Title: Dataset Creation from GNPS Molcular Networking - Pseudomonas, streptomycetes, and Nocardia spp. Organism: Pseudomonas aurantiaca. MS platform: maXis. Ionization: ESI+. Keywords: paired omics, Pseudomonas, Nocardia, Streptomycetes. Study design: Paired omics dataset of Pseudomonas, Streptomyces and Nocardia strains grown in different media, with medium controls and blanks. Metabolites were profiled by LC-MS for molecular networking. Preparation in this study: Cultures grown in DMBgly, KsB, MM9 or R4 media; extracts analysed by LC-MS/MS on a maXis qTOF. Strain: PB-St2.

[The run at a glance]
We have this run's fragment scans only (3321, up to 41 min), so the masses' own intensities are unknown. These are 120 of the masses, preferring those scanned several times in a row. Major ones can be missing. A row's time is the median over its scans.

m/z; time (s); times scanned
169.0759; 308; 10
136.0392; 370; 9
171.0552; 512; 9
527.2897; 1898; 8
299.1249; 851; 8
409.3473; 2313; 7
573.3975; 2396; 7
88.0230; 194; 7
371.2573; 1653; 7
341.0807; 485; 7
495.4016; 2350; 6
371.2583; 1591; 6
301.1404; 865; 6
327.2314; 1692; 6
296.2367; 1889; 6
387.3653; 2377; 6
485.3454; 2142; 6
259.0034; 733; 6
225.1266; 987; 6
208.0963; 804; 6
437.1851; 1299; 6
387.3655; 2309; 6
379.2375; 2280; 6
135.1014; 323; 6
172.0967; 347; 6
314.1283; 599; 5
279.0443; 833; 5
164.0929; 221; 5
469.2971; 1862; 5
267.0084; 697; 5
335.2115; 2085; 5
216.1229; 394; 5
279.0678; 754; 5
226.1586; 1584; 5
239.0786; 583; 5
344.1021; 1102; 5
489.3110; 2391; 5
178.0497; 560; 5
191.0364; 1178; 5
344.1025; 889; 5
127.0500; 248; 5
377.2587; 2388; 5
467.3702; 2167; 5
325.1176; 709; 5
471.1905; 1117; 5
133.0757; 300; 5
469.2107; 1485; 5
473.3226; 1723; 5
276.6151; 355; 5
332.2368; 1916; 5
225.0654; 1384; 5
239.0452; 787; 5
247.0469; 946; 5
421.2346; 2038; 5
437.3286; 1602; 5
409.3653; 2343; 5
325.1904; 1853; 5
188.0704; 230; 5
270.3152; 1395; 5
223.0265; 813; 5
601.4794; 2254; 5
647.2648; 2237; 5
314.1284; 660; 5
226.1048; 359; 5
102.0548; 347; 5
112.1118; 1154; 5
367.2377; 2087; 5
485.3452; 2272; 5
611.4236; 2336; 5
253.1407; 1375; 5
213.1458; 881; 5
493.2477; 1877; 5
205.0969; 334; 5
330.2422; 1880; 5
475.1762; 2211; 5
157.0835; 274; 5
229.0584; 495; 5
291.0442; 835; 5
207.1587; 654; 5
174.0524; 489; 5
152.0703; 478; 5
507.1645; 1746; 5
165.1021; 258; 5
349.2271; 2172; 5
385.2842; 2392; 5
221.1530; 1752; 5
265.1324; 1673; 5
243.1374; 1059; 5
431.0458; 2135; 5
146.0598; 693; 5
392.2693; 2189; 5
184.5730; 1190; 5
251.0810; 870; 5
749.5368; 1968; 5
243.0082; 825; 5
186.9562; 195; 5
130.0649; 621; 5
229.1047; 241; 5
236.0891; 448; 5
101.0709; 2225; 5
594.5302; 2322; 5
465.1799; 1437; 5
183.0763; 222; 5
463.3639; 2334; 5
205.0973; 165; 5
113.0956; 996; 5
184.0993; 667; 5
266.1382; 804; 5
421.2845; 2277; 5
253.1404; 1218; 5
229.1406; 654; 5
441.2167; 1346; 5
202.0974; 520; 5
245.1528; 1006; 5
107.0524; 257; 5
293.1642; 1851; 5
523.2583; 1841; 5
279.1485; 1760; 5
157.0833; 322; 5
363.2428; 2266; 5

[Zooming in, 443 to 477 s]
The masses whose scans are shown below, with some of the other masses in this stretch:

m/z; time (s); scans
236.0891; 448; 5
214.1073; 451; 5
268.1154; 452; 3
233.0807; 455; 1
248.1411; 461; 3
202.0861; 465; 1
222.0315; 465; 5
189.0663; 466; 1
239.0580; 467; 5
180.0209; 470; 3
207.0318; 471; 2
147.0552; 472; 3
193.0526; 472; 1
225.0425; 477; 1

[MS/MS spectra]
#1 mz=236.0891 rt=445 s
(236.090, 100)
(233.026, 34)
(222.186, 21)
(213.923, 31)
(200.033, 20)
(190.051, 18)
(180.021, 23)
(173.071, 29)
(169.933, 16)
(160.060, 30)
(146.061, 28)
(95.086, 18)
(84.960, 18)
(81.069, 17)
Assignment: By mass alone: 95.086 C7H11+.

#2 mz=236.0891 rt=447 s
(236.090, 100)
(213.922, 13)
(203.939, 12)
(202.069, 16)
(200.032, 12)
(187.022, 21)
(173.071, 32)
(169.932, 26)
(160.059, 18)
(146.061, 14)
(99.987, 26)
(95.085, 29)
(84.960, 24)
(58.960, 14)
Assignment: Ion formula C10H15NNaO4+; adduct and structure open. This ion alone may not settle the call. Much of the strong signal is not assigned to this ion.

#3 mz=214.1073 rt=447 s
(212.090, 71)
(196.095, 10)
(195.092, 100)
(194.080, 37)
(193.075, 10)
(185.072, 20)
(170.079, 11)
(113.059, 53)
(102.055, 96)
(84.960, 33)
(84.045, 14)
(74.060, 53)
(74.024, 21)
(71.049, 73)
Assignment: Ion formula C10H16NO4+; adduct and structure open. (p = 0.97). Likely class: Carboxylic acids and derivatives. This scan alone may not settle the call.
Peak formulas, by exact mass: m/z 113.059 C6H9O2+ (C4H7NO2 lost); m/z 102.055 C4H8NO2+ (C6H8O2 lost); m/z 84.045 C4H6NO+ (C6H10O3 lost); m/z 74.060 C3H8NO+ (C7H8O3 lost); m/z 74.024 C2H4NO2+ (C8H12O2 lost); m/z 71.049 C4H7O+ (C6H9NO3 lost)

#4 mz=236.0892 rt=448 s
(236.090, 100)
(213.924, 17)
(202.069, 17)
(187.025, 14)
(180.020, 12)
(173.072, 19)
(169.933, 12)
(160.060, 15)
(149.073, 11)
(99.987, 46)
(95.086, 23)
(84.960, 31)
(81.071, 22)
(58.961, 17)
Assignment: Ion formula C10H15NNaO4+; adduct and structure open. This ion alone may not settle the call. Much of the strong signal is not assigned to this ion.

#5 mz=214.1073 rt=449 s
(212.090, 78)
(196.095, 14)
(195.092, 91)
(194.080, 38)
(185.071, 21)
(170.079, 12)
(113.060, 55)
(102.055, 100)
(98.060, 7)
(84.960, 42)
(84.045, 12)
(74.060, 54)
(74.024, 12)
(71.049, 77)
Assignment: [M+H]+ of C10H15NO4; a weak lead is 3-oxo-C6-homoserine lactone, CCCC(=O)CC(=O)NC1CCOC1=O or something close to it. (p = 0.58). Likely class: Carboxylic acids and derivatives. This scan alone may not settle the call.
Ranked candidates for C10H15NO4 [M+H]+: 0.40 3-oxo-C6-homoserine lactone, CCCC(=O)CC(=O)NC1CCOC1=O; 0.05 O=C(CC=CCCO)NC1CCOC1=O (in silico); 0.55 none of these
Peak formulas, by exact mass: m/z 113.060 C6H9O2+ (C4H7NO2 lost); m/z 102.055 C4H8NO2+ (C6H8O2 lost); m/z 98.060 C5H8NO+ (C5H8O3 lost); m/z 84.045 C4H6NO+ (C6H10O3 lost); m/z 74.060 C3H8NO+ (C7H8O3 lost); m/z 74.024 C2H4NO2+ (C8H12O2 lost); m/z 71.049 C4H7O+ (C6H9NO3 lost)

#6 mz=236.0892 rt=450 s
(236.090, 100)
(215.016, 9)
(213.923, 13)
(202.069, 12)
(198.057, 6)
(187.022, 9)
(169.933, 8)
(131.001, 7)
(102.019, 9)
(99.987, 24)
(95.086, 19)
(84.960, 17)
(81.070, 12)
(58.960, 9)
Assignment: Elutes with scan 5, and together they fit one molecule, C10H15NO4, as [M+H]+ there and [M+Na]+ here. The ion is then C10H15NNaO4+.

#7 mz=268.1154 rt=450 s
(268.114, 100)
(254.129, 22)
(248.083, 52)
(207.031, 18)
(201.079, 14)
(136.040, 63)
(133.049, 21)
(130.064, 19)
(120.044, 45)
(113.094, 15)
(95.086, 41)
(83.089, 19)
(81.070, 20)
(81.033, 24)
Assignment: By mass alone: 95.086 C7H11+, 81.070 C6H9+.

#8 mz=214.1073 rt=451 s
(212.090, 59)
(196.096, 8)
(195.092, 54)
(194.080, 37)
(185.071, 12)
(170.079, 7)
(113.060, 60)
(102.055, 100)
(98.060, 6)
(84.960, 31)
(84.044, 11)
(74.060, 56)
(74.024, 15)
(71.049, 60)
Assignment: Likely 3-oxo-C6-homoserine lactone, CCCC(=O)CC(=O)NC1CCOC1=O or a close isomer (C10H15NO4, [M+H]+). (p = 0.82). Likely class: Carboxylic acids and derivatives.
Ranked candidates for C10H15NO4 [M+H]+: 0.30 3-oxo-C6-homoserine lactone, CCCC(=O)CC(=O)NC1CCOC1=O; 0.70 none of these
Peak formulas, by exact mass: m/z 113.060 C6H9O2+ (C4H7NO2 lost); m/z 102.055 C4H8NO2+ (C6H8O2 lost); m/z 98.060 C5H8NO+ (C5H8O3 lost); m/z 84.044 C4H6NO+ (C6H10O3 lost); m/z 74.060 C3H8NO+ (C7H8O3 lost); m/z 74.024 C2H4NO2+ (C8H12O2 lost); m/z 71.049 C4H7O+ (C6H9NO3 lost)

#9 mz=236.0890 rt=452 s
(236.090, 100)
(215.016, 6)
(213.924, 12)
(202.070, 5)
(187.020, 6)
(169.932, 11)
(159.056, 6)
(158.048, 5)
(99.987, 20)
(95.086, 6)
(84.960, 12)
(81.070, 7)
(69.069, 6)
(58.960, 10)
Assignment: Appears at about the same time as scan 8, and together they fit one molecule, C10H15NO4, as [M+H]+ there and [M+Na]+ here. The ion is then C10H15NNaO4+.

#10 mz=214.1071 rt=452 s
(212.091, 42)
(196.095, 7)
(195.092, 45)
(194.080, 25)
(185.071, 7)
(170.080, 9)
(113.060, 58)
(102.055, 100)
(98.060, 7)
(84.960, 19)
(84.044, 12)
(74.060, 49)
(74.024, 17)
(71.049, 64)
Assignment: Formula C10H15NO4, ion [M+H]+. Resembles 3-oxo-C6-homoserine lactone (C(CC)C(=O)CC(=O)NC1CCOC1=O) but not peak for peak; possibly an isomer. Compound class: Organic acids and derivatives > Carboxylic acids and derivatives.
Peak formulas, by exact mass: m/z 113.060 C6H9O2+ (C4H7NO2 lost); m/z 102.055 C4H8NO2+ (C6H8O2 lost); m/z 98.060 C5H8NO+ (C5H8O3 lost); m/z 84.044 C4H6NO+ (C6H10O3 lost); m/z 74.060 C3H8NO+ (C7H8O3 lost); m/z 74.024 C2H4NO2+ (C8H12O2 lost); m/z 71.049 C4H7O+ (C6H9NO3 lost)

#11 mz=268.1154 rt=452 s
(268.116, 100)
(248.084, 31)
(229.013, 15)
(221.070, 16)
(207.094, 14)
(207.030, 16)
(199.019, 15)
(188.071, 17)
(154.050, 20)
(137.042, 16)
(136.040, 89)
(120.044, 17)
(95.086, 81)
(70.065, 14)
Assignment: By mass alone: 95.086 C7H11+, 70.065 C4H8N+. Possible markers: 70.065 (proline immonium).

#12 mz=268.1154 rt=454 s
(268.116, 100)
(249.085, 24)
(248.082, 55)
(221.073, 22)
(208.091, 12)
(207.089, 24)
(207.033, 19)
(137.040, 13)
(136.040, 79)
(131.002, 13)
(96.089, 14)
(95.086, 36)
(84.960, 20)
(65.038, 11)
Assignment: Precursor loses C8H13NO5 to 65.038. By mass alone: 95.086 C7H11+, 65.038 C5H5+.

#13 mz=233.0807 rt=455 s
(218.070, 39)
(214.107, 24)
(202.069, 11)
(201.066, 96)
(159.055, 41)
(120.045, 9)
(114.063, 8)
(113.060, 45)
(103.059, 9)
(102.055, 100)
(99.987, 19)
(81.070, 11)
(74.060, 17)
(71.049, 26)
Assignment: By mass alone: 102.055 C4H8NO2+, 81.070 C6H9+, 74.060 C3H8NO+.

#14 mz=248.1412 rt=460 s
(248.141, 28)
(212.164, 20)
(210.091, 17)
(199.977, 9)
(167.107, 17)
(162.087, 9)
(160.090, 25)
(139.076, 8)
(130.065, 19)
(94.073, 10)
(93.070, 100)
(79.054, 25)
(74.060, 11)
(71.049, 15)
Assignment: Precursor loses HCl to 212.164. By mass alone: 130.065 C9H8N+, 93.070 C7H9+, 79.054 C6H7+, 74.060 C3H8NO+. Possible markers: 130.065 (indole methylene).

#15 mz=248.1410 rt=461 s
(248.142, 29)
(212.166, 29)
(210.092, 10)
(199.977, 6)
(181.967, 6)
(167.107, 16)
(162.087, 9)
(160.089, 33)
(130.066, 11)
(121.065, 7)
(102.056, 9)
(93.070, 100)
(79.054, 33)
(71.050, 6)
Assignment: Precursor loses HCl to 212.166. By mass alone: 130.066 C9H8N+, 102.056 C4H8NO2+, 93.070 C7H9+, 79.054 C6H7+.

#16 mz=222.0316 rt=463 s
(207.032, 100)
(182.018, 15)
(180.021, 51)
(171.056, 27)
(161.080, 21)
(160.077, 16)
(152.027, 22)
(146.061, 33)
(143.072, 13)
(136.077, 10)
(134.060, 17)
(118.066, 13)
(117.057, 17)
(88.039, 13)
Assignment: C11H9ClNO2+; most likely C11H8ClNO2 as [M+H]+. No structure assigned. Much of the strong signal is not assigned to this ion.

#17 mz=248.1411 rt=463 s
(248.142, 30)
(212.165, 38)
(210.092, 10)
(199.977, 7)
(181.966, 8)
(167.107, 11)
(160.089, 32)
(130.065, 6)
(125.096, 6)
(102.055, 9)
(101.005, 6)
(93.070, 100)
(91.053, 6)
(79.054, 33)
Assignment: Precursor loses HCl to 212.165. By mass alone: 130.065 C9H8N+, 102.055 C4H8NO2+, 93.070 C7H9+, 79.054 C6H7+.

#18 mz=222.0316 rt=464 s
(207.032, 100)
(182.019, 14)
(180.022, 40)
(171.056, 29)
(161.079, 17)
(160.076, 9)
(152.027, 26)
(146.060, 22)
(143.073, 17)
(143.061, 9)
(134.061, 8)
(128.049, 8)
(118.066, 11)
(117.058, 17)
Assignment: C11H9ClNO2+; most likely C11H8ClNO2 as [M+H]+. No structure assigned. Much of the strong signal is not assigned to this ion.

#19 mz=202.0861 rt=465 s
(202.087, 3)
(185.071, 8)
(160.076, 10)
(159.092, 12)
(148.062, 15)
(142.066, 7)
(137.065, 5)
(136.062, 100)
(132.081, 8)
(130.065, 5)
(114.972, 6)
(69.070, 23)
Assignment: Best ion formula, uncertain: C12H12NO2+. Much of the strong signal is not assigned to this ion.

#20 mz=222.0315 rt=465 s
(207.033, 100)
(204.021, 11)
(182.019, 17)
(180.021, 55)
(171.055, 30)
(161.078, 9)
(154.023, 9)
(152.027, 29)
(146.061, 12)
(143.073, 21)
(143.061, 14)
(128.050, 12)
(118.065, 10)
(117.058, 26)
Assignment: C11H9ClNO2+; most likely C11H8ClNO2 as [M+H]+. No structure assigned. (p = 0.82).
Peak formulas, by exact mass: m/z 204.021 C11H7ClNO+ (H2O lost); m/z 180.021 C9H7ClNO+ (C2H2O lost); m/z 152.027 C8H7ClN+ (C3H2O2 lost); m/z 146.061 C9H8NO+ (C2HClO lost); m/z 143.073 C10H9N+•; m/z 128.050 C9H6N+ (C2H3ClO2 lost); m/z 118.065 C8H8N+ (C3HClO2 lost); m/z 117.058 C8H7N+•

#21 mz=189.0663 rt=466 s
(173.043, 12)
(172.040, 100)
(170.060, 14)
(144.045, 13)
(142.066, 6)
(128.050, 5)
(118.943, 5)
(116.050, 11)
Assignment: C10H9N2O2+; most likely C10H8N2O2 as [M+H]+. No structure assigned. This scan alone may not settle the call. (p = 0.84).
Peak formulas, by exact mass: m/z 172.040 C10H6NO2+ (NH3 lost); m/z 144.045 C9H6NO+ (CH3NO lost); m/z 128.050 C9H6N+ (CH3NO2 lost); m/z 116.050 C8H6N+ (C2H3NO2 lost)

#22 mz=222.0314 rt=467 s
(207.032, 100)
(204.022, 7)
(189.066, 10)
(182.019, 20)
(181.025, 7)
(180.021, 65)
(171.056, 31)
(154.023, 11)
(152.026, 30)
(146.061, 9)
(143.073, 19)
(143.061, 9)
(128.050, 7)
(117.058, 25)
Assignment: C11H9ClNO2+; most likely C11H8ClNO2 as [M+H]+. No structure assigned. Much of the strong signal is not assigned to this ion.

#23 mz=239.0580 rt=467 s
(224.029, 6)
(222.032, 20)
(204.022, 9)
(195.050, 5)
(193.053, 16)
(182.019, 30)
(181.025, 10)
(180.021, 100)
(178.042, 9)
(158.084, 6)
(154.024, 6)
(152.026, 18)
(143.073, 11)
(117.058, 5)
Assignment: Comes out with scan 16, and together they fit one molecule, C11H8ClNO2, as [M+H]+ there and [M+NH4]+ here. The ion is then C11H12ClN2O2+.
Ranked candidates for C11H11ClN2O2 [M+H]+: 0.21 NC(Cc1c[nH]c2cc(Cl)ccc12)C(=O)O; 0.17 NC(Cc1c[nH]c2c(Cl)cccc12)C(=O)O; 0.10 2-amino-3-(4-chloro-1H-indol-3-yl)propanoic acid, NC(Cc1c[nH]c2cccc(Cl)c12)C(=O)O; 0.05 5-chloro-dl-tryptophan, NC(Cc1c[nH]c2ccc(Cl)cc12)C(=O)O; 0.47 none of these
Peak formulas, by exact mass: m/z 222.032 C11H9ClNO2+ (NH3 lost); m/z 204.022 C11H7ClNO+ (H2O + NH3 lost); m/z 193.053 C10H10ClN2+ (CH2O2 lost); m/z 180.021 C9H7ClNO+ (C2H5NO lost); m/z 178.042 C10H9ClN+ (CH3NO2 lost); m/z 152.026 C8H7ClN+ (C3H5NO2 lost); m/z 143.073 C10H9N+•

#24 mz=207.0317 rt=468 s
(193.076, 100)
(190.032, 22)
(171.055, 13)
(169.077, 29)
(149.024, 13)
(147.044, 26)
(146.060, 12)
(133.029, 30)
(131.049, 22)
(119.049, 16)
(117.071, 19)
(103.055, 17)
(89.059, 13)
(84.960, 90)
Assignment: Reads as calcium adduct ion (CaC7H9N3O2+). (p = 0.68)

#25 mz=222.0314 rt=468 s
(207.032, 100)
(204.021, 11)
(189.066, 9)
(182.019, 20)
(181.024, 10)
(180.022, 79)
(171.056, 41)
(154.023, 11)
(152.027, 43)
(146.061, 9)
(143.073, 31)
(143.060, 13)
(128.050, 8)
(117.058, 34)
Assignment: C11H9ClNO2+; most likely C11H8ClNO2 as [M+H]+. No structure assigned. (p = 0.82).
Peak formulas, by exact mass: m/z 204.021 C11H7ClNO+ (H2O lost); m/z 180.022 C9H7ClNO+ (C2H2O lost); m/z 152.027 C8H7ClN+ (C3H2O2 lost); m/z 146.061 C9H8NO+ (C2HClO lost); m/z 143.073 C10H9N+•; m/z 128.050 C9H6N+ (C2H3ClO2 lost); m/z 117.058 C8H7N+•

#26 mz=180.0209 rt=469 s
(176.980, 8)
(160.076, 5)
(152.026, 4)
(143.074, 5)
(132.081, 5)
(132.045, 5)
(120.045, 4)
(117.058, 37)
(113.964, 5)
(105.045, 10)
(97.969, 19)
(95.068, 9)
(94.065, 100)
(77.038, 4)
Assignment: Best ion formula, uncertain: C9H7ClNO+. May be an in-source fragment. Much of the strong signal is not assigned to this ion.

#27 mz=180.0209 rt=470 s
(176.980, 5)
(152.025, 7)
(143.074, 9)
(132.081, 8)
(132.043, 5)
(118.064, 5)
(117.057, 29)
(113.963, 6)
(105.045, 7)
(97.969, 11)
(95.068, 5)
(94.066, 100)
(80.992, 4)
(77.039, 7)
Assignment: Best ion formula, uncertain: C9H7ClNO+. May be an in-source fragment. Much of the strong signal is not assigned to this ion.

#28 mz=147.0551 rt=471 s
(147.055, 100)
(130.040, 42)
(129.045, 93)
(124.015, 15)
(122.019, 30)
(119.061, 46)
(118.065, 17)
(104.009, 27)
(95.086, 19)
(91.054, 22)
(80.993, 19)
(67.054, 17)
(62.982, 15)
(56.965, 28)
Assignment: C8H7N2O+; most likely C8H6N2O as [M+H]+. No structure assigned.

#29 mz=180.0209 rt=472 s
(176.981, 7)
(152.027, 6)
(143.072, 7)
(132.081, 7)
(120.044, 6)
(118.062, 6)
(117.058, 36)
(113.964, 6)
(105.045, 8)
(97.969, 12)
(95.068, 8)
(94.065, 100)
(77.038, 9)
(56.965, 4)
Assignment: Best ion formula, uncertain: C9H7ClNO+. May be an in-source fragment. Much of the strong signal is not assigned to this ion.

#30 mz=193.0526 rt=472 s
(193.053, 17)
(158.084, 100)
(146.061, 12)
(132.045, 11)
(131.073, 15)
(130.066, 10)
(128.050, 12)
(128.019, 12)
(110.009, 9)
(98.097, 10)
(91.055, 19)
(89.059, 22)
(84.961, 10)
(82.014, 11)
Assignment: Best ion formula, uncertain: C10H10ClN2+. May be an in-source fragment. (p = 0.69).
Peak formulas, by exact mass: m/z 193.053 precursor; m/z 158.084 C10H10N2+•; m/z 131.073 C9H9N+•; m/z 130.066 C9H8N+ (CH2ClN lost); m/z 128.050 C9H6N+ (CH4ClN lost); m/z 91.055 C7H7+ (C3H3ClN2 lost)

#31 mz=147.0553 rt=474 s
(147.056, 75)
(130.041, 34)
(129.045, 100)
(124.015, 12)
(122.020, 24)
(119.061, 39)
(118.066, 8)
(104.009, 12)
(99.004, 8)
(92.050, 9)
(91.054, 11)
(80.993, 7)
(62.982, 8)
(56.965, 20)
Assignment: C8H7N2O+; most likely C8H6N2O as [M+H]+. No structure assigned. (p = 1.00).
Ranked candidates for C8H6N2O [M+H]+: 0.20 quinoxalin-2-ol, Oc1cnc2ccccc2n1; 0.80 none of these
Peak formulas, by exact mass: m/z 147.056 precursor; m/z 129.045 C8H5N2+ (H2O lost); m/z 119.061 C7H7N2+ (CO lost); m/z 92.050 C6H6N+ (C2HNO lost); m/z 91.054 C7H7+ (CN2O lost)

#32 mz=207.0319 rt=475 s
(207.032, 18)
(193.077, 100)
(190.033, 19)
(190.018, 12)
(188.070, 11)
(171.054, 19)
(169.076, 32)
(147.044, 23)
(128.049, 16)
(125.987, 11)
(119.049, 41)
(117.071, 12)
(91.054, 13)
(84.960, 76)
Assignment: Reads as calcium adduct ion (CaC7H9N3O2+). (p = 0.68)

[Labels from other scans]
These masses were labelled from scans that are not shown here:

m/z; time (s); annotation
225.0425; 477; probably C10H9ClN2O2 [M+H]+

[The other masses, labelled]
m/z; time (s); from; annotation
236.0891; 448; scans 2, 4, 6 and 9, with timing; probably [M+Na]+ of the molecule that gives 214.1073 (likely 3-oxo-C6-homoserine lactone or an isomer)
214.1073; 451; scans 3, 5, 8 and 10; likely 3-oxo-C6-homoserine lactone or an isomer, C10H15NO4 [M+H]+
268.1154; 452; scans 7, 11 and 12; not assigned
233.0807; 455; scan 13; not assigned
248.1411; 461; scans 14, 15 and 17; not assigned
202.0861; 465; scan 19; tentatively C12H12NO2+ (the spectrum may be mixed)
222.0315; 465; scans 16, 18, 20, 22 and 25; probably C11H8ClNO2 [M+H]+ (the spectrum may be mixed)
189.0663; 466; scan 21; probably C10H8N2O2 [M+H]+
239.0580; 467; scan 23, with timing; probably [M+NH4]+ of the molecule that gives 222.0315 (C11H8ClNO2)
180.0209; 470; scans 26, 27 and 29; tentatively C9H7ClNO+ (the spectrum may be mixed)
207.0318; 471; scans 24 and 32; probably a calcium adduct ion
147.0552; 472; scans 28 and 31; probably C8H6N2O [M+H]+
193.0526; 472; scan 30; tentatively C10H10ClN2+

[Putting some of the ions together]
- At 451 s, 2 masses probably come from one molecule, likely 3-oxo-C6-homoserine lactone or an isomer (C10H15NO4): 214.1073 [M+H]+ and 236.0891 [M+Na]+.
- At 465 s, 2 masses probably come from one molecule, C11H8ClNO2: 222.0315 [M+H]+ and 239.0580 [M+NH4]+.